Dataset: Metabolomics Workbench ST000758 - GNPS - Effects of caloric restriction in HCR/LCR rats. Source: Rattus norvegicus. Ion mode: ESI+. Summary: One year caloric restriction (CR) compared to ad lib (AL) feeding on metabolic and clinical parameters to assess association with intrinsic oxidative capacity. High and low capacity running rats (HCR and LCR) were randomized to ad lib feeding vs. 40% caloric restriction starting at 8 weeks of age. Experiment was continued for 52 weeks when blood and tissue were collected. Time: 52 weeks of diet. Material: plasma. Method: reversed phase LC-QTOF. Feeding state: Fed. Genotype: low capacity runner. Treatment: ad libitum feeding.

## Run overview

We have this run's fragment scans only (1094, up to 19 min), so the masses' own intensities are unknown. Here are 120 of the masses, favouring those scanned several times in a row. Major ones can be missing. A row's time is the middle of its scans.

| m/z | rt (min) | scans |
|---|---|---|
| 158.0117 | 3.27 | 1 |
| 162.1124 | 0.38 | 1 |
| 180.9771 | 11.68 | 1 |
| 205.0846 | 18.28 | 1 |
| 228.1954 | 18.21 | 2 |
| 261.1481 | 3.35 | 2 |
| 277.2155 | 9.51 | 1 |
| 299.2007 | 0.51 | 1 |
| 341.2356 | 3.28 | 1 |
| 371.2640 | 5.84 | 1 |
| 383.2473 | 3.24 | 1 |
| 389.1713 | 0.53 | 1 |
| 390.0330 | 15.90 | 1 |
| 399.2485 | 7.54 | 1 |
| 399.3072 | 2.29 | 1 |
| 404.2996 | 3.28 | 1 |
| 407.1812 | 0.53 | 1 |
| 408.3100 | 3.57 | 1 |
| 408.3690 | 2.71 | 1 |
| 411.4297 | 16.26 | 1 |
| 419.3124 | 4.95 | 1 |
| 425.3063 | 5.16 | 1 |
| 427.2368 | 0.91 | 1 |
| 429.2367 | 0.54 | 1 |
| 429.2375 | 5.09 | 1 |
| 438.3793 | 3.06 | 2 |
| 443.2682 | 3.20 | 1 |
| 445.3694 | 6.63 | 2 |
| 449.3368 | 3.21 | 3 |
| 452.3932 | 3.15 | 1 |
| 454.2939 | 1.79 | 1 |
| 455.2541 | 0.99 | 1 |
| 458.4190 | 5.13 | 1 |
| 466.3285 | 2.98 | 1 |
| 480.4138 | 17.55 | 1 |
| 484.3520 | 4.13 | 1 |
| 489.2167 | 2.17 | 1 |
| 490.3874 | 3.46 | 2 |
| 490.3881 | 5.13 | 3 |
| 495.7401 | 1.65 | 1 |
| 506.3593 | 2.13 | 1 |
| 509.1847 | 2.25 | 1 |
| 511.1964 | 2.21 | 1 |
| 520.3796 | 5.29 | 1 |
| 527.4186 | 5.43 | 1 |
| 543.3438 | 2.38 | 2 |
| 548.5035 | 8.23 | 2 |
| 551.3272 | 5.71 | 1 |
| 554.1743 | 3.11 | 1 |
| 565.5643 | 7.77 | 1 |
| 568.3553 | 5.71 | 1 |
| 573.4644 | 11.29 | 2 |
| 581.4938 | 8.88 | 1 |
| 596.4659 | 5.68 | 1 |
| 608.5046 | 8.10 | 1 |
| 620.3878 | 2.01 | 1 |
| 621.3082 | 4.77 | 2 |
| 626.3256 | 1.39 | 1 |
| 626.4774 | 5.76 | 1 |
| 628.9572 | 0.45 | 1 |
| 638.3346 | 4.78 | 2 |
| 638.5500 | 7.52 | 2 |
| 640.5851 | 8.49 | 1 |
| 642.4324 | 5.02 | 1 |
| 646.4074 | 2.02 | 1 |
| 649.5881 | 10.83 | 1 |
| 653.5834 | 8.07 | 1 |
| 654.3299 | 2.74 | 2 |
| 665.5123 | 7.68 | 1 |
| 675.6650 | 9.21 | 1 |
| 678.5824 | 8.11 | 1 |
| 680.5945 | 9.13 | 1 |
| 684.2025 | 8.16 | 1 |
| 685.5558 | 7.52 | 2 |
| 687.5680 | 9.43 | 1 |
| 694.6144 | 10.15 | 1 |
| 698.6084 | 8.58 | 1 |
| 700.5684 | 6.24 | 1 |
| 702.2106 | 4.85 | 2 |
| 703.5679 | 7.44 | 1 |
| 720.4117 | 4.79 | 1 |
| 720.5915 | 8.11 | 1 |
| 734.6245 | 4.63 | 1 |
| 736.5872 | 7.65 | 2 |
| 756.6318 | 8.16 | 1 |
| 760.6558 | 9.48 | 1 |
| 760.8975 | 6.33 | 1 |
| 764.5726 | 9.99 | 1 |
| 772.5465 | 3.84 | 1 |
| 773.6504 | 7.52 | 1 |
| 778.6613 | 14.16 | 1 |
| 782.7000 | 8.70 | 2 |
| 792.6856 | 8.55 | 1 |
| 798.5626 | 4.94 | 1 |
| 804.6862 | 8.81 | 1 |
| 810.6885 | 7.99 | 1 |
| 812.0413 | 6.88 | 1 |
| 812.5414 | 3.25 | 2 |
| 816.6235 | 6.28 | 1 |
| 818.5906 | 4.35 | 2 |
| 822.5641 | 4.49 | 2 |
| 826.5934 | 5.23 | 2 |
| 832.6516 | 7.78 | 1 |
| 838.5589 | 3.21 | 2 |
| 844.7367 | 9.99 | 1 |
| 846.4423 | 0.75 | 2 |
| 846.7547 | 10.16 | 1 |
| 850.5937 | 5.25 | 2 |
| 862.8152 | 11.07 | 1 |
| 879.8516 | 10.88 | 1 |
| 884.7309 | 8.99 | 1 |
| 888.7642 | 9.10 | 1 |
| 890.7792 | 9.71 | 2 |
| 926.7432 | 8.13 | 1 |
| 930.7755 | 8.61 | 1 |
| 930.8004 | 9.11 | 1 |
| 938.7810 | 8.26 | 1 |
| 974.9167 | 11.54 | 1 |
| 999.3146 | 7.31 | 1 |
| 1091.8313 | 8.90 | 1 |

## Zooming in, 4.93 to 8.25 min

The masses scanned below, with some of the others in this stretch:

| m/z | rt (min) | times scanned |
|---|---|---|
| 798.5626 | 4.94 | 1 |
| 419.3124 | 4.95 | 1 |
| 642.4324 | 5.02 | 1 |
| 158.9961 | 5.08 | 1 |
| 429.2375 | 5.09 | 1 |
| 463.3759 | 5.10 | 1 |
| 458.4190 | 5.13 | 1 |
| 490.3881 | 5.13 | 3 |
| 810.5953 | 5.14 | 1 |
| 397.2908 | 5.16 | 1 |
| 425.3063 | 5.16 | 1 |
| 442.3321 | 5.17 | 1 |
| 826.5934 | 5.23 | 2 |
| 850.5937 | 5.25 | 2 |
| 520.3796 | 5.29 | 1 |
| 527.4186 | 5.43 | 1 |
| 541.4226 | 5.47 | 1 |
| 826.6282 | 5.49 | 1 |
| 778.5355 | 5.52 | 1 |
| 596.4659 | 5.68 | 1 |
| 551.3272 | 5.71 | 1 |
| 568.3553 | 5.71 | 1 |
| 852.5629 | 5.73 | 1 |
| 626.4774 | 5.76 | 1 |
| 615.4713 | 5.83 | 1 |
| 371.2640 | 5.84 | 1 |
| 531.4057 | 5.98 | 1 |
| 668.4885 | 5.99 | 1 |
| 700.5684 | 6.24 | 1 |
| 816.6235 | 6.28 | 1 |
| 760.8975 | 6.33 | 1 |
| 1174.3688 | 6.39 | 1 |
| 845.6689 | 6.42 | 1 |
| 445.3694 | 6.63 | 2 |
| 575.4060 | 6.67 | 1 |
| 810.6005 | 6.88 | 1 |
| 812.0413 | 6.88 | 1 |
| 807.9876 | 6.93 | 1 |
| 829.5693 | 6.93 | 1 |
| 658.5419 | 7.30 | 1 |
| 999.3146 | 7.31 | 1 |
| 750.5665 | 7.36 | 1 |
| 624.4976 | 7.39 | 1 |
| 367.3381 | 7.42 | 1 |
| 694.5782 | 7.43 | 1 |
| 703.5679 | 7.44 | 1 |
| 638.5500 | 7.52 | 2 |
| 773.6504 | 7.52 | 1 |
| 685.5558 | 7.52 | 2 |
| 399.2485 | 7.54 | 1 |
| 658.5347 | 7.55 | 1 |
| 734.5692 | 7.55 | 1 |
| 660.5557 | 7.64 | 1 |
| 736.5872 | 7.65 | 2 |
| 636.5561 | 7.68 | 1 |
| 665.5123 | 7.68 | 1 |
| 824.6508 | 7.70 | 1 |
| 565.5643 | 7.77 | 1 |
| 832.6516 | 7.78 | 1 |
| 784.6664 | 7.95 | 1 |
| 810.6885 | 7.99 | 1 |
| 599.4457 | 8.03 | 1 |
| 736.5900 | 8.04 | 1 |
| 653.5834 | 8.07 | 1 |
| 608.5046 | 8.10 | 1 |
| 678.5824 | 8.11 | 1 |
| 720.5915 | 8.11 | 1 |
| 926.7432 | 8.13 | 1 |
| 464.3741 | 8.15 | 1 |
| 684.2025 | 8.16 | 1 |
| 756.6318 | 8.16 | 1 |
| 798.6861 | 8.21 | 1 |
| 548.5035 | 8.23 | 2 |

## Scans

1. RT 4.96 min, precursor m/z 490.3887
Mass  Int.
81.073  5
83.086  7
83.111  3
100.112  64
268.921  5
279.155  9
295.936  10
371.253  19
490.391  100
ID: Best ion formula, uncertain: C30H52NO4+.

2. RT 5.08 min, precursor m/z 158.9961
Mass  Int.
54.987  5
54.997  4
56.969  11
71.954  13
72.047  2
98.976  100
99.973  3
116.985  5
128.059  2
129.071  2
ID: Likely inorganic or metal-containing ion.

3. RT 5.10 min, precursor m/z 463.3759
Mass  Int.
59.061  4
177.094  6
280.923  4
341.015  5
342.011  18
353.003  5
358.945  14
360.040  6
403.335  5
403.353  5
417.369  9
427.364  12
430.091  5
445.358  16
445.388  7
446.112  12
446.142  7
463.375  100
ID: Fragments with one fitting formula: 59.061 C2H7N2+.

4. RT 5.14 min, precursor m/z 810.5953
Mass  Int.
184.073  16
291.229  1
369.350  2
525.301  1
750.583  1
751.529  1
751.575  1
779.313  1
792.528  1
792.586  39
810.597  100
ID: Losses from the precursor: H2O to 792.586. Best ion formula, uncertain: C46H85NO8P+.

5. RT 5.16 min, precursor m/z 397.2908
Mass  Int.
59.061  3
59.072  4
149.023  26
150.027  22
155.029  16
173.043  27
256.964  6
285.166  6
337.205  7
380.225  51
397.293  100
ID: Best ion formula, uncertain: C21H42NaO5+.

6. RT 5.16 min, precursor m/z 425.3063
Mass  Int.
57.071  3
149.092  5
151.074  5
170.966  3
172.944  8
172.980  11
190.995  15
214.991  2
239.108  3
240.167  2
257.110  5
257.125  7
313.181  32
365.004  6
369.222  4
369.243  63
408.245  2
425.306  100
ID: Losses from the precursor: C4H8 to 369.243. Best ion formula, uncertain: C28H41O3+. A better scan would help confirm this.

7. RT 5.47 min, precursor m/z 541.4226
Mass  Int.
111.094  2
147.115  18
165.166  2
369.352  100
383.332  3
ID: Ion formula C35H57O4+; adduct and structure open.

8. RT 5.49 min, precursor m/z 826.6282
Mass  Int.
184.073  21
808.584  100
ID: Best ion formula, uncertain: C47H89NO8P+. Much of the strong signal is not assigned to this ion.

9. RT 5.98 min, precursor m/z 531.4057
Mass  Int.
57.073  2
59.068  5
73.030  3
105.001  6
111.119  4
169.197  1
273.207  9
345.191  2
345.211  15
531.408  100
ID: Tentatively CCCCCCCCCCCCOC(=O)CCSCCC(=O)OCCCCCCC(O)CCCCC or a related isomer (C30H58O5S, [M+H]+).

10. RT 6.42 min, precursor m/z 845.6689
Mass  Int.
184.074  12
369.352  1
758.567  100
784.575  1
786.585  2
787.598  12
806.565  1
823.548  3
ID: Best ion formula, uncertain: C47H94N2O8P+.

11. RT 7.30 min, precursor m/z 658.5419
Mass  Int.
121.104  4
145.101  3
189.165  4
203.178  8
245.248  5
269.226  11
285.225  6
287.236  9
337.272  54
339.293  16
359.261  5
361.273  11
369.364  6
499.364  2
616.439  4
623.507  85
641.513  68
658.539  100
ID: Lipid: DG 38:6 (C41H68O5, [M+NH4]+).

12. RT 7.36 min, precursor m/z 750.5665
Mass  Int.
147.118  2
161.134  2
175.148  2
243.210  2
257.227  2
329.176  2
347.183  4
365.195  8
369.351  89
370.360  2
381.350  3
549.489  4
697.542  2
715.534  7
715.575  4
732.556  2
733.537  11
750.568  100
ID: Candidate ion formulas, none certain: C39H80N3O8S+ 0.13.

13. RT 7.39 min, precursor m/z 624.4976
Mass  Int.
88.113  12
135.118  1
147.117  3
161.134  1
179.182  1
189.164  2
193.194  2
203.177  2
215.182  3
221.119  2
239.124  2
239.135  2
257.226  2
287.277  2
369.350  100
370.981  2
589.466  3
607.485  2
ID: Best ion formula, uncertain: C38H67NNaO4+. This ion alone may not settle the call.

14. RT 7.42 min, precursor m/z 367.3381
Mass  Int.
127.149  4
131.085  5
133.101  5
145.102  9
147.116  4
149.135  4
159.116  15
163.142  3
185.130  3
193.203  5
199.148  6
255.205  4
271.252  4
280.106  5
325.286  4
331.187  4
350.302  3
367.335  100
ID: Fragments with one fitting formula: 159.116 C12H15+, 145.102 C11H13+, 133.101 C10H13+, 131.085 C10H11+, 127.149 C9H19+.

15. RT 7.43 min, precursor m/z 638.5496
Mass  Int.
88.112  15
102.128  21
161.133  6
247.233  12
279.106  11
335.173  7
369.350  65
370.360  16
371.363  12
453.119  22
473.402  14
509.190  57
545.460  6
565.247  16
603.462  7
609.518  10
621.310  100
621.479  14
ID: Best ion formula, uncertain: C42H72NO3+. A better scan would help confirm this.

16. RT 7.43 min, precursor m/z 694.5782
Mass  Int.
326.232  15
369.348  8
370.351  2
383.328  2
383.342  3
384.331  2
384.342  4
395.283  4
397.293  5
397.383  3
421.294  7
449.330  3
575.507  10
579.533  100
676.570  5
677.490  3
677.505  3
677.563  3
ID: Best ion formula, uncertain: C45H76NO4+. This ion alone may not settle the call.

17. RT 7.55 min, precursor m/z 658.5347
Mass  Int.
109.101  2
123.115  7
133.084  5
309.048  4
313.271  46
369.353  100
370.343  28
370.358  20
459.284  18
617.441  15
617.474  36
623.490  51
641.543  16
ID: Best ion formula, uncertain: C39H73NNaO5+. This ion alone may not settle the call.

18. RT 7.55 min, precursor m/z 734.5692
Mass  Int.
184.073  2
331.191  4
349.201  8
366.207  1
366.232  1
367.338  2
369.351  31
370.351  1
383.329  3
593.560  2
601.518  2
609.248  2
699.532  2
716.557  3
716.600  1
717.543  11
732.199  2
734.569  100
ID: Level 4: C45H77NO5 | [M+Na]+.

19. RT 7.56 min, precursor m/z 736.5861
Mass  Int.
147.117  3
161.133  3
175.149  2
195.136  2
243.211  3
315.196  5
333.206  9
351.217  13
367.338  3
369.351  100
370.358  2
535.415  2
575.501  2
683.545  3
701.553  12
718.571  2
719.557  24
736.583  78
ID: Ion C47H78NO5+, likely [M+NH4]+ of C47H74O5; structure open.

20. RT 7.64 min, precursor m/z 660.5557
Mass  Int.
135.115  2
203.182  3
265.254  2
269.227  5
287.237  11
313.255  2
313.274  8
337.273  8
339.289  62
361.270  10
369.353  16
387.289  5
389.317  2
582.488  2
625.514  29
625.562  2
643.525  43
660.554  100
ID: Ion C41H74NO5+, likely [M+NH4]+ of C41H70O5; structure open.

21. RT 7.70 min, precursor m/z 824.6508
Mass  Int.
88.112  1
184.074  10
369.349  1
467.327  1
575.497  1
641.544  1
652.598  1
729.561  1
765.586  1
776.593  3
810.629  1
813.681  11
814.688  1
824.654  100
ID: Best ion formula, uncertain: C48H91NO7P+.

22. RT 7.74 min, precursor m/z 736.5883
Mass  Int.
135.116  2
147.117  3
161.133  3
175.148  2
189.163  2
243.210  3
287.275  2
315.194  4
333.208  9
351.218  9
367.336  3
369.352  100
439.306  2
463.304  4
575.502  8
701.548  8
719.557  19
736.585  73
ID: Ion C47H78NO5+, likely [M+NH4]+ of C47H74O5; structure open.

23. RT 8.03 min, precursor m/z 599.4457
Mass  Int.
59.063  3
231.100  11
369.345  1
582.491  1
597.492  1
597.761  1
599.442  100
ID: Ion C39H60NaO3+, likely [M+Na]+ of C39H60O3; structure open. This ion alone may not settle the call.

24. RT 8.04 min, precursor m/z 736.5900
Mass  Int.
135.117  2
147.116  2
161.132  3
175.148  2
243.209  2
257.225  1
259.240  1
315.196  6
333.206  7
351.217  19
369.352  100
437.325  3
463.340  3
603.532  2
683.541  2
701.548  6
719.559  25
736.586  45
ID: Ion C47H78NO5+, likely [M+NH4]+ of C47H74O5; structure open.

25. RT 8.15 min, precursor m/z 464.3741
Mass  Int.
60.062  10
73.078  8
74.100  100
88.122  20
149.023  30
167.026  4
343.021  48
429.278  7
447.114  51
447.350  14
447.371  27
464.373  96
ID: Losses from the precursor: NH3 to 447.350. Best ion formula, uncertain: C28H50NO4+.

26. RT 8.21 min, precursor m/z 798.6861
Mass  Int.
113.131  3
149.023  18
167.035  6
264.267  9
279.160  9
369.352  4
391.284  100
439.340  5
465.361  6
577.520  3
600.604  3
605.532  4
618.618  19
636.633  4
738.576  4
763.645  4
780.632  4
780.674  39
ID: Ion C47H92NO8+, likely [M+H]+ of C47H91NO8; structure open.

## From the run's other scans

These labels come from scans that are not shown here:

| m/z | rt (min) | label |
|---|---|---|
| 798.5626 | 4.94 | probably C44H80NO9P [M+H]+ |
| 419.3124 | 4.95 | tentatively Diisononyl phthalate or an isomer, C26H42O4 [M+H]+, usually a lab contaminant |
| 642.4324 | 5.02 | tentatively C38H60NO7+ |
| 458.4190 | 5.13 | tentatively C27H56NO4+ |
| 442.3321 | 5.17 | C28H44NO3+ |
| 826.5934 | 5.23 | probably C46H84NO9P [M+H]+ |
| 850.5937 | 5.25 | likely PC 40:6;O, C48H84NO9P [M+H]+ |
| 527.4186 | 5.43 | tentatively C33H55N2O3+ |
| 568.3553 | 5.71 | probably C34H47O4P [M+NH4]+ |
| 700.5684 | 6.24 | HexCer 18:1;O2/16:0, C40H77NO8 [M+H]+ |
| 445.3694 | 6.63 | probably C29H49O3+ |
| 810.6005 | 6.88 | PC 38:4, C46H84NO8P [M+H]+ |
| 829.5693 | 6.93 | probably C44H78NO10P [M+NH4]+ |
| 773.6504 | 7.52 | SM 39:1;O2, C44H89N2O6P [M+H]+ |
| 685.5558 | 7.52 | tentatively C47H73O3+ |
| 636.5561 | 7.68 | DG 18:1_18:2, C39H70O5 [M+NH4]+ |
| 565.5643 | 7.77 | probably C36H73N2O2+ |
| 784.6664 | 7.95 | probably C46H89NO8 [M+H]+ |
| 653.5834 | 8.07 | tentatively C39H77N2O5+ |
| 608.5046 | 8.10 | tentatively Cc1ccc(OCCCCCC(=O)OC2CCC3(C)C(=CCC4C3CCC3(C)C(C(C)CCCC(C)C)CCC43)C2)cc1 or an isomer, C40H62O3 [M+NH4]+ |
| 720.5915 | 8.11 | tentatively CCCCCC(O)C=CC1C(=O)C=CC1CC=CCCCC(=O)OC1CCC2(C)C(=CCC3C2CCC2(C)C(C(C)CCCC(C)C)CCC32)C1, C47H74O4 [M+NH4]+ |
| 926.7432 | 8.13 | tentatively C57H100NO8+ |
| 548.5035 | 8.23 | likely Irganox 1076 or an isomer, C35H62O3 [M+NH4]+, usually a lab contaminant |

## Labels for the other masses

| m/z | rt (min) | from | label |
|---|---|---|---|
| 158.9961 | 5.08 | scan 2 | probably an inorganic or metal-containing ion |
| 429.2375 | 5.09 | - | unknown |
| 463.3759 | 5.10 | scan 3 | unknown |
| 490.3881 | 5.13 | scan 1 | tentatively C30H52NO4+ |
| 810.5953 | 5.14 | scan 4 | tentatively C46H85NO8P+ |
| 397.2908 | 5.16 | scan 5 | tentatively C21H42NaO5+ |
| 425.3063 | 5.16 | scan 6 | tentatively C28H41O3+ |
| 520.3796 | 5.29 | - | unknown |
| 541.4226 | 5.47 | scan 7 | C35H57O4+ |
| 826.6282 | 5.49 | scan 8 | tentatively C47H89NO8P+ (the spectrum may be mixed) |
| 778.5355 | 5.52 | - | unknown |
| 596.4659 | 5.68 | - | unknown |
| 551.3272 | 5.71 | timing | probably [M+H]+ of the molecule that gives 568.3553 (C34H47O4P) |
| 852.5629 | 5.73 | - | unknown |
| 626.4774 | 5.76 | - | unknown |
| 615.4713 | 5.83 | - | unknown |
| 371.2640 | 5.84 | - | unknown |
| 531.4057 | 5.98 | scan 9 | tentatively CCCCCCCCCCCCOC(=O)CCSCCC(=O)OCCCCCCC(O)CCCCC or an isomer, C30H58O5S [M+H]+, usually a lab contaminant |
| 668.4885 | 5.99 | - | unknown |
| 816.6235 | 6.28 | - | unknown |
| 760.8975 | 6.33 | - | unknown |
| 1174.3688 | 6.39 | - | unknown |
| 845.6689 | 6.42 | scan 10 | tentatively C47H94N2O8P+ |
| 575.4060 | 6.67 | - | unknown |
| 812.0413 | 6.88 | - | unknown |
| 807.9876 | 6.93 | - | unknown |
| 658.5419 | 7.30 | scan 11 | DG 38:6, C41H68O5 [M+NH4]+ |
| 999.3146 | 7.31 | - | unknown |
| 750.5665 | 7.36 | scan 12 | unknown |
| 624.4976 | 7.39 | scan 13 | tentatively C38H67NNaO4+ |
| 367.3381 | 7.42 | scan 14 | unknown |
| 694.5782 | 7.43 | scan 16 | tentatively C45H76NO4+ |
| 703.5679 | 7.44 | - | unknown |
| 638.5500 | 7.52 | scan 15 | tentatively C42H72NO3+ |
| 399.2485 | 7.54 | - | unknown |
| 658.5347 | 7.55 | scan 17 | tentatively C39H73NNaO5+ |
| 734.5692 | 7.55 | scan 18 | probably C45H77NO5 [M+Na]+ |
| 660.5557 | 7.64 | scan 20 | probably C41H70O5 [M+NH4]+ |
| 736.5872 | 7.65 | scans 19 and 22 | probably C47H74O5 [M+NH4]+ |
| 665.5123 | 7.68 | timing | probably [M+Na]+ of the molecule that gives 660.5557 (C41H70O5) |
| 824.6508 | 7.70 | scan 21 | tentatively C48H91NO7P+ |
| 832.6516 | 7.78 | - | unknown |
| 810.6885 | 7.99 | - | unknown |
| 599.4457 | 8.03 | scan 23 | probably C39H60O3 [M+Na]+ |
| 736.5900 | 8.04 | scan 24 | probably C47H74O5 [M+NH4]+ |
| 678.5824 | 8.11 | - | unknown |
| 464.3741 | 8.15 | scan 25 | tentatively C28H50NO4+ |
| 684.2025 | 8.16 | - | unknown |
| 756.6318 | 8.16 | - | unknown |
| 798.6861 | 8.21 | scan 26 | probably C47H91NO8 [M+H]+ |

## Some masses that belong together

- At 5.71 min, 2 masses probably come from one molecule, C34H47O4P: 568.3553 [M+NH4]+ and 551.3272 [M+H]+.
- At 7.64 min, 2 masses probably come from one molecule, C41H70O5: 660.5557 [M+NH4]+ and 665.5123 [M+Na]+.